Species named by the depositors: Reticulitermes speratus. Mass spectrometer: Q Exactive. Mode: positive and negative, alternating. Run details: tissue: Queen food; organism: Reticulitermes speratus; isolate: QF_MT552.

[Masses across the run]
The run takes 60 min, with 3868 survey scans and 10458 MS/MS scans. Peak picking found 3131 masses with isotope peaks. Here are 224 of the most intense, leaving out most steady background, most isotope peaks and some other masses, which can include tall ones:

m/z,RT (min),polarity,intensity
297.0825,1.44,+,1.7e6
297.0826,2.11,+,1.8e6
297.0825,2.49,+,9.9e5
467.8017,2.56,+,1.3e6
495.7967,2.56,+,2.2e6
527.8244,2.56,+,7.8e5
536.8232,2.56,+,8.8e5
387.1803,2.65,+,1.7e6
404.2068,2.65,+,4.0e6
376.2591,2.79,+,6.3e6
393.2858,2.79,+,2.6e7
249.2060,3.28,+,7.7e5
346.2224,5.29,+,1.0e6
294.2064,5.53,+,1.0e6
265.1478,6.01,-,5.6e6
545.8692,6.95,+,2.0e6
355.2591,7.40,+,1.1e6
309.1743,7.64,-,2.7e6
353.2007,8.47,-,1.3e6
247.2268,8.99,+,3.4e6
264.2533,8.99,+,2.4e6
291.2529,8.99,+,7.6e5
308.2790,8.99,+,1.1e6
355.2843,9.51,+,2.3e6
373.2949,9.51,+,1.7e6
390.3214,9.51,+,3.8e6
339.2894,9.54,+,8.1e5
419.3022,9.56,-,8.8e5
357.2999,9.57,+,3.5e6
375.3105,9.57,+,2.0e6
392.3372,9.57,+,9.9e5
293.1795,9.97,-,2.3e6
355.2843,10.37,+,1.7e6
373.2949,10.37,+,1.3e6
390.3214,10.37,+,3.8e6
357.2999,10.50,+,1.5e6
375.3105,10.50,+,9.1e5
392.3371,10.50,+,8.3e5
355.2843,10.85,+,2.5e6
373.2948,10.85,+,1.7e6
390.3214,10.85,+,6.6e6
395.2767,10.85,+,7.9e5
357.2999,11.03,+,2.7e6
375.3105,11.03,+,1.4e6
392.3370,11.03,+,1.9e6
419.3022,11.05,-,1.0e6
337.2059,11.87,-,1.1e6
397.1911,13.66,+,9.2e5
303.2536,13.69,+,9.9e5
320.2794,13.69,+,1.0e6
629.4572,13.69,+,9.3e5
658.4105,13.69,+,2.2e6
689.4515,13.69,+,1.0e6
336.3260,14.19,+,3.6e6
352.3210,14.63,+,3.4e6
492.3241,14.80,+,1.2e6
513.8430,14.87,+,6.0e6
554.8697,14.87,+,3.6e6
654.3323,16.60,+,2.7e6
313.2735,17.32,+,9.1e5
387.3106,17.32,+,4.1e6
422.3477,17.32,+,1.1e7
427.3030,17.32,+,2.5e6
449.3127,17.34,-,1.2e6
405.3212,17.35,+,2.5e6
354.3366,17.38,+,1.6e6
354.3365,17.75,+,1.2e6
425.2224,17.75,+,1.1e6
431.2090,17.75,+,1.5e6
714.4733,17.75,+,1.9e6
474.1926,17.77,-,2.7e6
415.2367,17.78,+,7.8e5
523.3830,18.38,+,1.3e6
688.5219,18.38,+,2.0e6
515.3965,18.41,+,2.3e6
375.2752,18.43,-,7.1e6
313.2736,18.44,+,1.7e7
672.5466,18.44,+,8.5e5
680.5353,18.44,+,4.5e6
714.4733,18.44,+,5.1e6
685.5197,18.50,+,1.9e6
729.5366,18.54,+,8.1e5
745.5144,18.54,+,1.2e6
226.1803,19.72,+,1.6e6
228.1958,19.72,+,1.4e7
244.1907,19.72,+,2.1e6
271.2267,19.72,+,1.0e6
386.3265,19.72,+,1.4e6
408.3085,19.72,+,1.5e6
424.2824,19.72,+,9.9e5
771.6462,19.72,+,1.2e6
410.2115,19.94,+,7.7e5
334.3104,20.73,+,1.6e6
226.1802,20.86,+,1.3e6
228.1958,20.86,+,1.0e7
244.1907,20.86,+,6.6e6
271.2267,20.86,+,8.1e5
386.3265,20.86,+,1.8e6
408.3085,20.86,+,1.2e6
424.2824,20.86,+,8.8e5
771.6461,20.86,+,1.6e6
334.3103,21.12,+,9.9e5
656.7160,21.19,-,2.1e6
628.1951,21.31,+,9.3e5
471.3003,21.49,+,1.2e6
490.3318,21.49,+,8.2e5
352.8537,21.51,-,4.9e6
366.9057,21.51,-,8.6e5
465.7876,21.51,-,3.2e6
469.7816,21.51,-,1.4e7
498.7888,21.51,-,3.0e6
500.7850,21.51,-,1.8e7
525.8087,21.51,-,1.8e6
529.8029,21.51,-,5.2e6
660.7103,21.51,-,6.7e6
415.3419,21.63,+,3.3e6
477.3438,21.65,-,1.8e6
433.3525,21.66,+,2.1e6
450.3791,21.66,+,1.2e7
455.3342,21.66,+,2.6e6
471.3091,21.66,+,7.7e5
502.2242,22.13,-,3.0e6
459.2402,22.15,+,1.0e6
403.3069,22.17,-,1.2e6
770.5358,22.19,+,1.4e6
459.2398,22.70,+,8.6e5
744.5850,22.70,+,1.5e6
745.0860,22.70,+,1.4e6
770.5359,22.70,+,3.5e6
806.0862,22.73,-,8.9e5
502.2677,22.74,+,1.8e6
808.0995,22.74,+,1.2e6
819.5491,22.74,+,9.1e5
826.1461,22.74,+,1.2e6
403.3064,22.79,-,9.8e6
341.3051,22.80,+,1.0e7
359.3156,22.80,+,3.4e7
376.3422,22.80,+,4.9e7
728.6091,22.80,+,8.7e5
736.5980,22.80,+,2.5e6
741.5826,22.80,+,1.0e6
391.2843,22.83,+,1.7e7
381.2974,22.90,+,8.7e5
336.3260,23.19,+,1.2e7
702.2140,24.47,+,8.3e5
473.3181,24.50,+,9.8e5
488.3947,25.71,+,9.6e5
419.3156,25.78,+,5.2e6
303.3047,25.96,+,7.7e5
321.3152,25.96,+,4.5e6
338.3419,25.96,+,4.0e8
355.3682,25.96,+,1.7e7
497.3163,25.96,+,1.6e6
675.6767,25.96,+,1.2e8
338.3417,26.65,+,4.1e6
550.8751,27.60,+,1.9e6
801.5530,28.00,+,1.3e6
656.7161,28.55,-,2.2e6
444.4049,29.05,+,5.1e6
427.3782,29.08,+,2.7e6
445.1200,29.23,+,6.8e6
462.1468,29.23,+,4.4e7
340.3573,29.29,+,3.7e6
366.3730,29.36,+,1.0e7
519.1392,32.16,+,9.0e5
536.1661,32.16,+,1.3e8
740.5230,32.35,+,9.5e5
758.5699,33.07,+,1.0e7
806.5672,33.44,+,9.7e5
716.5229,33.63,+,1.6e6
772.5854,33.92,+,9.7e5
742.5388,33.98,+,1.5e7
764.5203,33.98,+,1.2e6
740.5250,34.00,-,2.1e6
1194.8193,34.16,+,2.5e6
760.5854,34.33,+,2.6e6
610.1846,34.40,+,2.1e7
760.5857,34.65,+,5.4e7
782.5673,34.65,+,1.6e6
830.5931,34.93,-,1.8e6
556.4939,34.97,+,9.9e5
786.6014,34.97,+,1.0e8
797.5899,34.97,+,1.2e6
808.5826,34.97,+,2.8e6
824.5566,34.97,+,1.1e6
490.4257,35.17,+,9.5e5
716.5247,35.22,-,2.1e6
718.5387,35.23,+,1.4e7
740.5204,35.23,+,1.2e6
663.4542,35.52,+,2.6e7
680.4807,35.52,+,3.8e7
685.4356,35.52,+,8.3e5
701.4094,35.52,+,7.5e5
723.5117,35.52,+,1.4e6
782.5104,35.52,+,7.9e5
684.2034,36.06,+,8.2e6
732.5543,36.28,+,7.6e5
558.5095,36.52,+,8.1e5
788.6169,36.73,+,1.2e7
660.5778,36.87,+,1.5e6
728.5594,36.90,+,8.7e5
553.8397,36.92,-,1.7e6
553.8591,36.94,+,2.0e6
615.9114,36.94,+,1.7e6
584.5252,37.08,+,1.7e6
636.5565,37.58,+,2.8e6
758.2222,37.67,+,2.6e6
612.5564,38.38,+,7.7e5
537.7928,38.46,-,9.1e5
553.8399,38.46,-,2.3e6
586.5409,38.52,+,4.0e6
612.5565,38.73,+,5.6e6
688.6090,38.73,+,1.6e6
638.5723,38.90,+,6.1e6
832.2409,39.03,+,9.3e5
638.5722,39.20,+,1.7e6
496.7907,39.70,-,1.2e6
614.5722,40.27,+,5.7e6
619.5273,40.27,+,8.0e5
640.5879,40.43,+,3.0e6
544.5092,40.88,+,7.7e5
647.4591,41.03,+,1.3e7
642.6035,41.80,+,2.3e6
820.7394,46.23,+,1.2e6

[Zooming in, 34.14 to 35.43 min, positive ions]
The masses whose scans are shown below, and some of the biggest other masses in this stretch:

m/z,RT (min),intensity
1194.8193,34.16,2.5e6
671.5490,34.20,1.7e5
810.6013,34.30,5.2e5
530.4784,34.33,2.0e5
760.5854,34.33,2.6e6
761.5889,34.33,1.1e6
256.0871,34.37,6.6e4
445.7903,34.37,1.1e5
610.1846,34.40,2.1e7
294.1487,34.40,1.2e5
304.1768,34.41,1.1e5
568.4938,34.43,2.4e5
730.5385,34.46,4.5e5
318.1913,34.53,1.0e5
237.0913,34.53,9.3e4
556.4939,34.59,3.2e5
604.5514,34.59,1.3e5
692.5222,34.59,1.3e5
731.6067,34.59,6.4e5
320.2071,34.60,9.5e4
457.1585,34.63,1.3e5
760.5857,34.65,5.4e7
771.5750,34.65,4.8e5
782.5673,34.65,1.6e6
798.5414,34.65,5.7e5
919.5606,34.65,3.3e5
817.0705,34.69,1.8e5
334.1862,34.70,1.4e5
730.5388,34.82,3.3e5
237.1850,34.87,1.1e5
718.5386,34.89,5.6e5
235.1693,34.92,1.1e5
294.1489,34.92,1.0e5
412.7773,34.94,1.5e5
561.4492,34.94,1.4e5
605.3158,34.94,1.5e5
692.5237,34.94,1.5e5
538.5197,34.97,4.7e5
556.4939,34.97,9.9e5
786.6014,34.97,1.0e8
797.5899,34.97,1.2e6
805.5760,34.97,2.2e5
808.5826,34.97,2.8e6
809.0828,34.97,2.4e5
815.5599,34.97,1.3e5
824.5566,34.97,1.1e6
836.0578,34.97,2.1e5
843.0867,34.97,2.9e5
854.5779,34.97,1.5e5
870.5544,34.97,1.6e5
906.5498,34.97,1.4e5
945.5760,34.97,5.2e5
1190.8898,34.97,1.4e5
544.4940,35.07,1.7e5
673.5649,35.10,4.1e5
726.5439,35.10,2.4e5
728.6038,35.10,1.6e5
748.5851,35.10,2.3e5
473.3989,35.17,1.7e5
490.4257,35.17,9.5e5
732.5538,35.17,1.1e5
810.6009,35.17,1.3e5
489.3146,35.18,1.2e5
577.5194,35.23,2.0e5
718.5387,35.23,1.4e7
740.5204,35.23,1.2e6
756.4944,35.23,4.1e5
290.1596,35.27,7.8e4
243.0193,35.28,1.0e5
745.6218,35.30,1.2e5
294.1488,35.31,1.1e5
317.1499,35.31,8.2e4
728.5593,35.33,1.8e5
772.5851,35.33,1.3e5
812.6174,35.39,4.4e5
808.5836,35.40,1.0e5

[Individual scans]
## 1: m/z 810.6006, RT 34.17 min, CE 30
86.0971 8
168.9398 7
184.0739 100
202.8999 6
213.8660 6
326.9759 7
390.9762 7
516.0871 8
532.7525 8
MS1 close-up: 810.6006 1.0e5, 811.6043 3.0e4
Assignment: PC 38:4, C46H84NO8P, [M+H]+; phosphatidylcholine by its class-specific fragments. Sum composition; the individual chains are not resolved.
Fragment ions:
- 184.0739 C5H15NO4P+
- 86.0971 C5H12N+

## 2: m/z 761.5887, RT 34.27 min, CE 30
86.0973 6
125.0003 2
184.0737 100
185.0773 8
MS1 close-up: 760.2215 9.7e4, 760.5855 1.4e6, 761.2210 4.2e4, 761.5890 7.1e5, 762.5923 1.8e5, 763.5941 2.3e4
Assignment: Probably PC 34:1, C42H82NO8P, as [M+H]+. The selected precursor is its M+1 isotope peak.

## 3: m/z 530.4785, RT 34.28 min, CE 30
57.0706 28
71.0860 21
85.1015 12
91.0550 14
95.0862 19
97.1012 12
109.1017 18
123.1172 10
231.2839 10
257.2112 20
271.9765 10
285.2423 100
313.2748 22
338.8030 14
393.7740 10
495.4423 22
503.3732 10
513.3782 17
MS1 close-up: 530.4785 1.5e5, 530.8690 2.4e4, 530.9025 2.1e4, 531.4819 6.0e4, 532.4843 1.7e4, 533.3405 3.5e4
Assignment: DG 14:0_14:0, C31H60O5, [M+NH4]+; diacylglycerol by its class-specific fragments.
Fragment ions:
- 495.4423 C31H59O4+
- 313.2748 C19H37O3+
- 285.2423 C17H33O3+
- 257.2112 C15H29O3+
- 123.1172 C9H15+
- 109.1017 C8H13+
- 97.1012 C7H13+
- 95.0862 C7H11+
- 91.0550 C7H7+
- 85.1015 C6H13+
- 71.0860 C5H11+
- 57.0706 C4H9+

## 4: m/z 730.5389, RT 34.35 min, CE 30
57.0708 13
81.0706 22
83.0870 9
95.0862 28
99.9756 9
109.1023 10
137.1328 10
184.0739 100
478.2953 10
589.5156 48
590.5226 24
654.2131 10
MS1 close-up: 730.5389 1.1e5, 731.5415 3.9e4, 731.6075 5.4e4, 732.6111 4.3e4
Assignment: Composition C40H77NO8P+; not identified further. Class: Glycerophospholipids.
Fragment ions:
- 478.2953 C23H45NO7P+
- 184.0739 C5H15NO4P+
- 137.1328 C10H17+
- 109.1023 C8H13+
- 95.0862 C7H11+
- 81.0706 C6H9+
- 57.0708 C4H9+

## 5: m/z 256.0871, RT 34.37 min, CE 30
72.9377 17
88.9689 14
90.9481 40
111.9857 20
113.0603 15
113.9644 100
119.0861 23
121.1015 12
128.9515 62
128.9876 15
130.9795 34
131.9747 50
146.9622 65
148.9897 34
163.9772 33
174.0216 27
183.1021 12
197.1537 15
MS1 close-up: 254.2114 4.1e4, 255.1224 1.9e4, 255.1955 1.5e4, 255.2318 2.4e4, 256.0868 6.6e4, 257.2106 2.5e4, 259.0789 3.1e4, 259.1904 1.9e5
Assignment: Reads as iron adduct ion (FeC10H20N2O2+).

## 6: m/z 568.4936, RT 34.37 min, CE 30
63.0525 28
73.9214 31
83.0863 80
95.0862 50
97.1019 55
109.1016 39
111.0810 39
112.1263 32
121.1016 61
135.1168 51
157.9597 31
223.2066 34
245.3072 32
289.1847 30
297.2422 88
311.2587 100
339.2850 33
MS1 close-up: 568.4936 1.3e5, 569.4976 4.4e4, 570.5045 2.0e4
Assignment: C34H66NO5+; most likely C34H62O5 as [M+NH4]+. No structure assigned.
Fragment ions:
- 311.2587 C19H35O3+
- 223.2066 C15H27O+
- 135.1168 C10H15+
- 121.1016 C9H13+
- 111.0810 C7H11O+
- 109.1016 C8H13+
- 97.1019 C7H13+
- 95.0862 C7H11+
- 83.0863 C6H11+

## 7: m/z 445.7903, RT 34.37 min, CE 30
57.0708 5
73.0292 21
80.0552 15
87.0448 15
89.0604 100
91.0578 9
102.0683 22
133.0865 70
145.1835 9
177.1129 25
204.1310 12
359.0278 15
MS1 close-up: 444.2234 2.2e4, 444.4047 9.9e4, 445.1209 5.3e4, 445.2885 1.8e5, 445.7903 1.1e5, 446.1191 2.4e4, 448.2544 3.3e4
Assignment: Unknown. The spectrum may be mixed.

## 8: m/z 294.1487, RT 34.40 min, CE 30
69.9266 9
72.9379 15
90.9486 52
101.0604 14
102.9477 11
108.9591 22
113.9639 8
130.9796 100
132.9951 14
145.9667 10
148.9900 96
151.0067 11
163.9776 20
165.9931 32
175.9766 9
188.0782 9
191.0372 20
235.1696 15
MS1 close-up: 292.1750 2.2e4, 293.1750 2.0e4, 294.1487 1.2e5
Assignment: Reads as iron adduct ion (FeC12H30O4+).

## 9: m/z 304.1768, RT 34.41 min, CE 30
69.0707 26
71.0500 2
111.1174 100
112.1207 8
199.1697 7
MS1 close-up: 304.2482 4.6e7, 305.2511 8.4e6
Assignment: Tentatively N=C(N)NCCCC1NC(=O)C(Cc2ccccc2)NC1=O or a related isomer (C15H21N5O2, [M+H]+). This spectrum alone may not be enough to confirm it. The spectrum may be mixed.
Fragment ions:
- 111.1174 C8H15+
- 69.0707 C5H9+

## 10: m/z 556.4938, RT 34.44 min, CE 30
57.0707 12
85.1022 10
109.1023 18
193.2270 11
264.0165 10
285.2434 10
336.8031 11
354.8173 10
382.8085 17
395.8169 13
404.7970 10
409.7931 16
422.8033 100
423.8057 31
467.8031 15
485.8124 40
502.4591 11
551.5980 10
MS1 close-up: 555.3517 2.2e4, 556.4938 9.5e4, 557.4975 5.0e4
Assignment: Composition C33H66NO5+; not identified further. This scan alone may not settle the call. Some main peaks are unassigned, so the spectrum may be mixed.

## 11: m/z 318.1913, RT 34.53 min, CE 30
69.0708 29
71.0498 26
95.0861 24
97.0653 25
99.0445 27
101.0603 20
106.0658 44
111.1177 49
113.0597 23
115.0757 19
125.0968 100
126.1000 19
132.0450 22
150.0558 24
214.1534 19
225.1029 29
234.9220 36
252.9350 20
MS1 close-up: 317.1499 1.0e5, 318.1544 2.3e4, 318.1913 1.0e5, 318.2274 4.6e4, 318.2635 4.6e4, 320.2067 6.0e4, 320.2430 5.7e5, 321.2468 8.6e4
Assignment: Tentative composition C15H28NO6+. The spectrum may be mixed.
Fragment ions:
- 150.0558 C8H8NO2+
- 125.0968 C8H13O+
- 115.0757 C6H11O2+
- 113.0597 C6H9O2+
- 111.1177 C8H15+
- 101.0603 C5H9O2+
- 99.0445 C5H7O2+
- 97.0653 C6H9O+
- 95.0861 C7H11+
- 71.0498 C4H7O+
- 69.0708 C5H9+

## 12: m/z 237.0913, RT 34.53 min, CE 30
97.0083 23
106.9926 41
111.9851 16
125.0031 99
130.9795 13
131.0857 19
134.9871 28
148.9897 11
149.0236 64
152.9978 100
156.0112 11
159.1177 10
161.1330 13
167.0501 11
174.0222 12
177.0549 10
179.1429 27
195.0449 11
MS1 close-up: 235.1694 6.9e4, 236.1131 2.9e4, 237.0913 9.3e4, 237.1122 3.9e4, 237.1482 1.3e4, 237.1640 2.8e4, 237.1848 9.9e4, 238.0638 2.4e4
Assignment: Unknown. The spectrum may be mixed.

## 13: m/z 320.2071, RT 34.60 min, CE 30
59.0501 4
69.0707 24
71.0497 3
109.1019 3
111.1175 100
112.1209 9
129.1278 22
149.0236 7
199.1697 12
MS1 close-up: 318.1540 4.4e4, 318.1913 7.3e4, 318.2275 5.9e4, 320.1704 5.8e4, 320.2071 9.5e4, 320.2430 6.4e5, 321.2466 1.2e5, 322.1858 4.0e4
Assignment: C15H30NO6+; most likely C15H26O6 as [M+NH4]+. No structure assigned. The spectrum may be mixed.
Fragment ions:
- 199.1697 C12H23O2+
- 149.0236 C8H5O3+
- 129.1278 C8H17O+
- 111.1175 C8H15+
- 69.0707 C5H9+

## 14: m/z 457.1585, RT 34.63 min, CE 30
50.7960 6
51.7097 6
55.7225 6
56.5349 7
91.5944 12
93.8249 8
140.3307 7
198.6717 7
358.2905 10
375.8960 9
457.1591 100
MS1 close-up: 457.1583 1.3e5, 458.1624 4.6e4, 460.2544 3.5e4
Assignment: Tentative composition C21H26N2NaO8+. This ion alone may not settle the call.

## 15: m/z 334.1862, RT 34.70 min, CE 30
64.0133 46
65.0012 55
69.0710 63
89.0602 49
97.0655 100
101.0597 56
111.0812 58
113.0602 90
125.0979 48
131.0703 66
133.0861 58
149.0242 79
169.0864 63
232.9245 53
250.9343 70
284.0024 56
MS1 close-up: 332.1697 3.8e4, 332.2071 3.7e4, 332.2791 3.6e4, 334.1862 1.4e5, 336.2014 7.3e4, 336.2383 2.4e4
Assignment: Tentative composition C15H28NO7+. This spectrum alone may not be enough to confirm it.
Fragment ions:
- 169.0864 C9H13O3+
- 149.0242 C8H5O3+
- 133.0861 C6H13O3+
- 131.0703 C6H11O3+
- 113.0602 C6H9O2+
- 111.0812 C7H11O+
- 101.0597 C5H9O2+
- 97.0655 C6H9O+
- 89.0602 C4H9O2+
- 69.0710 C5H9+

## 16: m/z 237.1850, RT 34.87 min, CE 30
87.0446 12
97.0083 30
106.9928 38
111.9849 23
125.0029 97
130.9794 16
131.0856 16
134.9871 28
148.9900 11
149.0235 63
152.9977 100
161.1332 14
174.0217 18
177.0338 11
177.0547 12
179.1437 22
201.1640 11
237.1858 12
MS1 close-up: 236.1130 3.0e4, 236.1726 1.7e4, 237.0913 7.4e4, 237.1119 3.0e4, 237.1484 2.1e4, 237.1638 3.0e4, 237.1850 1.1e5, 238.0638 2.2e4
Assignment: Tentative composition C15H25O2+. This spectrum alone may not be enough to confirm it. Some main peaks are unassigned, so the spectrum may be mixed. The spectrum may be mixed.

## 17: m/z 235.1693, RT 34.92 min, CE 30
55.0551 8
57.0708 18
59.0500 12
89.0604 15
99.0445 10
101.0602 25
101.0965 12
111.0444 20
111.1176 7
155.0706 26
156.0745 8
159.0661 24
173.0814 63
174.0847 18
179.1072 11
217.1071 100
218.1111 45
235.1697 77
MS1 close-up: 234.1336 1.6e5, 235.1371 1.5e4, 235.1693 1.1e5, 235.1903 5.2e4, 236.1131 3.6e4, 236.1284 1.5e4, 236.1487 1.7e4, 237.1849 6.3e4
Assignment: Tentative composition C15H23O2+. This spectrum alone may not be enough to confirm it. Some main peaks are unassigned, so the spectrum may be mixed.

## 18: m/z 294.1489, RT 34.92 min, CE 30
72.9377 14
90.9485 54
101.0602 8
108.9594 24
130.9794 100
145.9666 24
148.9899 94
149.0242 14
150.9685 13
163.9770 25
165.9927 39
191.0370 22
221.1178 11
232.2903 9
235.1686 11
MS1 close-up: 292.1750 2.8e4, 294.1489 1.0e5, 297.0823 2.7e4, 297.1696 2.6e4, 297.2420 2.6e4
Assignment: Reads as iron adduct ion (FeC12H30O4+).

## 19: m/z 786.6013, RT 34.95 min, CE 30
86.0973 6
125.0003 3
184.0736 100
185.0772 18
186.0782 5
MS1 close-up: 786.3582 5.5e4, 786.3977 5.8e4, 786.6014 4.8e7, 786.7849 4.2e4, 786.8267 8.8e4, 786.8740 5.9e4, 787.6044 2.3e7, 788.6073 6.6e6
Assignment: Fragments are those of a phosphatidylcholine. Mass fits PC 36:2, C44H84NO8P, as [M+H]+. Sum composition; the individual chains are not resolved.
Fragment ions:
- 184.0736 C5H15NO4P+
- 86.0973 C5H12N+

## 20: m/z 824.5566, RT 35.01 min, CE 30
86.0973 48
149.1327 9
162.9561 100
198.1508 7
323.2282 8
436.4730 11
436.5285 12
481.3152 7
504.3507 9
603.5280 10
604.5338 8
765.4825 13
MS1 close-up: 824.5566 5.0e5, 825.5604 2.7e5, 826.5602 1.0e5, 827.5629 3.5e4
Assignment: Appears at about the same time as scan 19, and together they fit one molecule, C44H84NO8P, as [M+H]+ there and [M+K]+ here. Tentatively the lipid PC 36:2 (C44H84NO8P, [M+K]+).
Fragment ions:
- 162.9561 C2H5KO4P+
- 149.1327 C11H17+
- 86.0973 C5H12N+

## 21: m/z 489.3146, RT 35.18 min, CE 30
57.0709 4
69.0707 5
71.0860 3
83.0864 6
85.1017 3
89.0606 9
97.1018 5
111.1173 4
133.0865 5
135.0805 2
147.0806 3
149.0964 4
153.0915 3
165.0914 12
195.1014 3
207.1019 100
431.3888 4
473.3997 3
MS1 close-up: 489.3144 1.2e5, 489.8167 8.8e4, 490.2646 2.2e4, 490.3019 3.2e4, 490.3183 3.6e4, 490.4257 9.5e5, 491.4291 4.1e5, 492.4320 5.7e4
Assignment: No annotation.

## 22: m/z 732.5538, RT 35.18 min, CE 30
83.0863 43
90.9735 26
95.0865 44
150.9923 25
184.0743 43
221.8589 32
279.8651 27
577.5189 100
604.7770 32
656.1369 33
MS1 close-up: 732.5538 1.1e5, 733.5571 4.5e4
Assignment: Composition C40H79NO8P+; not identified further.

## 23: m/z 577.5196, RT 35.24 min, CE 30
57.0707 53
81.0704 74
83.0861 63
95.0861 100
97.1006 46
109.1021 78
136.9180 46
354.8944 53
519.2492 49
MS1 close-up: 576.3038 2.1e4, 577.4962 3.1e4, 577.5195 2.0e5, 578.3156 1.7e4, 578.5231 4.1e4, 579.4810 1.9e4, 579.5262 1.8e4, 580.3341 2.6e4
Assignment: Tentative composition C37H69O4+. Class: Glycerolipids.
Fragment ions:
- 109.1021 C8H13+
- 97.1006 C7H13+
- 95.0861 C7H11+
- 83.0861 C6H11+
- 81.0704 C6H9+
- 57.0707 C4H9+

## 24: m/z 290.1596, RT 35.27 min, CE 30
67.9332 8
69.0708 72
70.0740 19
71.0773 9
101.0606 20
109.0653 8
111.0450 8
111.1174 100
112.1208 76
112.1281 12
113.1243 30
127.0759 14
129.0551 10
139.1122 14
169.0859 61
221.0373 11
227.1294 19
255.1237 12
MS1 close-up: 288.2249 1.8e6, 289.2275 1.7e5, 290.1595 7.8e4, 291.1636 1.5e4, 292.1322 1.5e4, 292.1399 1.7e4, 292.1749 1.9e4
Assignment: Tentative composition C13H24NO6+.
Fragment ions:
- 255.1237 C13H19O5+
- 169.0859 C9H13O3+
- 139.1122 C9H15O+
- 129.0551 C6H9O3+
- 127.0759 C7H11O2+
- 111.1174 C8H15+
- 111.0450 C6H7O2+
- 109.0653 C7H9O+
- 101.0606 C5H9O2+
- 69.0708 C5H9+

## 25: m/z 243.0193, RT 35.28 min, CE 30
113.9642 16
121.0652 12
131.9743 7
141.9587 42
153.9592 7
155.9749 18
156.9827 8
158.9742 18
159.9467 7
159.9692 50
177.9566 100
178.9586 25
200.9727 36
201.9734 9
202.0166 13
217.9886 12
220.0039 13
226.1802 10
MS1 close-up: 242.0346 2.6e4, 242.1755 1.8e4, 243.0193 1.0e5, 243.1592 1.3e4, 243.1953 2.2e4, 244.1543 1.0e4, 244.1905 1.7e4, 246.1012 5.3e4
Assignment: Reads as inorganic or metal-containing ion.

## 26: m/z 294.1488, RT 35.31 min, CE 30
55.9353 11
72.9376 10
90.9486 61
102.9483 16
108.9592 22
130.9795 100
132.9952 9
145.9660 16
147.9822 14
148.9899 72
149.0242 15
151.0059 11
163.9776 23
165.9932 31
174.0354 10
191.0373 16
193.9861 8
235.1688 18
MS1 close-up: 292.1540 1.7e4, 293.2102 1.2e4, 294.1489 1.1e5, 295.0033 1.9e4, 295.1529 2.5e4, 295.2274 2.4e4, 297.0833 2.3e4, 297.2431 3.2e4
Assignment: Reads as iron adduct ion (FeC12H30O4+).

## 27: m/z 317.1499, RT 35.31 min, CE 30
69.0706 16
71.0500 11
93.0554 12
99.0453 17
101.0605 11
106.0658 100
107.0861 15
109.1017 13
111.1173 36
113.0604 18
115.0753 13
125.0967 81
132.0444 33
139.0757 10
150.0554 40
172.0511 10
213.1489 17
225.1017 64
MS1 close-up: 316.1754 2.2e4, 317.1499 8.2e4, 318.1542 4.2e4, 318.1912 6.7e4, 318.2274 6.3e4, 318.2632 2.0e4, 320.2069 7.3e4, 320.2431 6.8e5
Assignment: No annotation.

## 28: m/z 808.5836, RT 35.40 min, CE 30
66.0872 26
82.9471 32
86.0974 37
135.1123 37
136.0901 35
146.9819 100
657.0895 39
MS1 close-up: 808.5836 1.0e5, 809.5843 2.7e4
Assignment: Tentative composition C44H84NNaO8P+. This scan alone may not settle the call. Some main peaks are unassigned, so the spectrum may be mixed.

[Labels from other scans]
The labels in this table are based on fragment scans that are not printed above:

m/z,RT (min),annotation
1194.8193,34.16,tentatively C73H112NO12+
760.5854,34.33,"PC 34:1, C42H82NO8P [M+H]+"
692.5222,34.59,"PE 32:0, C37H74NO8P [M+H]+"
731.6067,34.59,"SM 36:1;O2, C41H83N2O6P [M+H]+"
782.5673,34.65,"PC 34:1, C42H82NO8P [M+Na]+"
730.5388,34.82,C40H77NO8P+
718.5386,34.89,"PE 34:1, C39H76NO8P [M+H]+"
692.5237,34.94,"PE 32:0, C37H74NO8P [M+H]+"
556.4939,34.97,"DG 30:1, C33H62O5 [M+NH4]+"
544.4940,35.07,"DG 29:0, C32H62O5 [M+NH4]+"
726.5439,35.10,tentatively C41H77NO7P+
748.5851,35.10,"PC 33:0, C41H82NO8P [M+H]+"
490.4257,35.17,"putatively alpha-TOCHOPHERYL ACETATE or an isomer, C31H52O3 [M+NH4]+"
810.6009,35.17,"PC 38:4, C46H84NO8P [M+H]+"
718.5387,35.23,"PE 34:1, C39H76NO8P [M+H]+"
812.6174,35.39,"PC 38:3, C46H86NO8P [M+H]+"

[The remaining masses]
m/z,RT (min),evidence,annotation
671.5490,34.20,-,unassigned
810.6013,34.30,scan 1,"PC 38:4, C46H84NO8P [M+H]+"
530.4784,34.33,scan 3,"DG 14:0_14:0, C31H60O5 [M+NH4]+"
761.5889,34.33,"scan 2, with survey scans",probably an isotope peak of 760.5854
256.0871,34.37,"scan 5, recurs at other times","probably an iron adduct ion (perhaps background, or a peak's tail)"
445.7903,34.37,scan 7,unassigned
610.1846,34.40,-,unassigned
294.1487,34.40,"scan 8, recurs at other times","probably an iron adduct ion (perhaps background, or a peak's tail)"
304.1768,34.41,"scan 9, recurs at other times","tentatively N=C(N)NCCCC1NC(=O)C(Cc2ccccc2)NC1=O or an isomer, C15H21N5O2 [M+H]+ (the spectrum may be mixed) (perhaps background, or a peak's tail)"
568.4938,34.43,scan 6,probably C34H62O5 [M+NH4]+
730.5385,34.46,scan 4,C40H77NO8P+
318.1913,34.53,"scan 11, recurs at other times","tentatively C15H28NO6+ (the spectrum may be mixed) (perhaps background, or a peak's tail)"
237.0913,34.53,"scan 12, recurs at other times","unassigned (perhaps background, or a peak's tail)"
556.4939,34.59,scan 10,probably C33H66NO5+ (the spectrum may be mixed)
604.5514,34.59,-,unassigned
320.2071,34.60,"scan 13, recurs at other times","probably C15H26O6 [M+NH4]+ (the spectrum may be mixed) (perhaps background, or a peak's tail)"
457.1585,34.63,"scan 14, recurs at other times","tentatively C21H26N2NaO8+ (perhaps background, or a peak's tail)"
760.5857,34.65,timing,probably [M+H]+ of the molecule that gives 782.5673 (PC 34:1)
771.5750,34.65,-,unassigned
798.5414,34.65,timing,probably [M+K]+ of the molecule that gives 782.5673 (PC 34:1)
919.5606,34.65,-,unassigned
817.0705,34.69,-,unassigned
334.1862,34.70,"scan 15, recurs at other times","tentatively C15H28NO7+ (perhaps background, or a peak's tail)"
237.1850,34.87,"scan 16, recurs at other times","tentatively C15H25O2+ (the spectrum may be mixed) (perhaps background, or a peak's tail)"
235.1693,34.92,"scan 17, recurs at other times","tentatively C15H23O2+ (the spectrum may be mixed) (perhaps background, or a peak's tail)"
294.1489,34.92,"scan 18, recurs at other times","probably an iron adduct ion (perhaps background, or a peak's tail)"
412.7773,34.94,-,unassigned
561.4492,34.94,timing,probably [M+Na]+ of the molecule that gives 556.4939 (DG 30:1)
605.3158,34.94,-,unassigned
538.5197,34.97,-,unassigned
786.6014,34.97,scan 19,"PC 36:2, C44H84NO8P [M+H]+"
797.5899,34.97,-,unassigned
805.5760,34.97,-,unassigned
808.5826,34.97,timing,probably [M+Na]+ of the molecule that gives 786.6014 (PC 36:2)
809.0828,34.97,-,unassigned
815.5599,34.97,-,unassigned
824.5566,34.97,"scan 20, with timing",probably [M+K]+ of the molecule that gives 786.6014 (PC 36:2)
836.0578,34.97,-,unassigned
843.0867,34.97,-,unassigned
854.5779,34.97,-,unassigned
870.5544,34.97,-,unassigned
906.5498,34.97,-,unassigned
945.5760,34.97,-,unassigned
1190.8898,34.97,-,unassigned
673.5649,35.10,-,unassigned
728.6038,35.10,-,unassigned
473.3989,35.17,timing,probably [M+H]+ of the molecule that gives 490.4257 (putatively alpha-TOCHOPHERYL ACETATE or an isomer)
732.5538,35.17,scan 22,probably C40H79NO8P+
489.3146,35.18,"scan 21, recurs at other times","unassigned (perhaps background, or a peak's tail)"
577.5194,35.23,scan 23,tentatively C37H69O4+
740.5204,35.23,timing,probably [M+Na]+ of the molecule that gives 718.5387 (PE 34:1)
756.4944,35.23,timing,probably [M+K]+ of the molecule that gives 718.5387 (PE 34:1)
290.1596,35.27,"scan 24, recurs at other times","tentatively C13H24NO6+ (perhaps background, or a peak's tail)"
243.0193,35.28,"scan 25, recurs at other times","probably an inorganic or metal-containing ion (perhaps background, or a peak's tail)"
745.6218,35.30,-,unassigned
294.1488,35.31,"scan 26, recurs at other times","probably an iron adduct ion (perhaps background, or a peak's tail)"
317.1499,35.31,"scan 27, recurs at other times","unassigned (perhaps background, or a peak's tail)"
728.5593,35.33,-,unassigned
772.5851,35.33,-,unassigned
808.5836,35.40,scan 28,tentatively C44H84NNaO8P+ (the spectrum may be mixed)

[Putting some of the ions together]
- At 34.65 min, 3 masses probably come from one molecule, PC 34:1 (C42H82NO8P): 782.5673 [M+Na]+, 760.5857 [M+H]+ and 798.5414 [M+K]+.
- At 34.97 min, 3 masses probably come from one molecule, PC 36:2 (C44H84NO8P): 786.6014 [M+H]+, 808.5826 [M+Na]+ and 824.5566 [M+K]+.
- At 34.97 min, 2 masses probably come from one molecule, DG 30:1 (C33H62O5): 556.4939 [M+NH4]+ and 561.4492 [M+Na]+.
- At 35.17 min, 2 masses probably come from one molecule, putatively alpha-TOCHOPHERYL ACETATE or an isomer (C31H52O3): 490.4257 [M+NH4]+ and 473.3989 [M+H]+.
- At 35.23 min, 3 masses probably come from one molecule, PE 34:1 (C39H76NO8P): 718.5387 [M+H]+, 740.5204 [M+Na]+ and 756.4944 [M+K]+.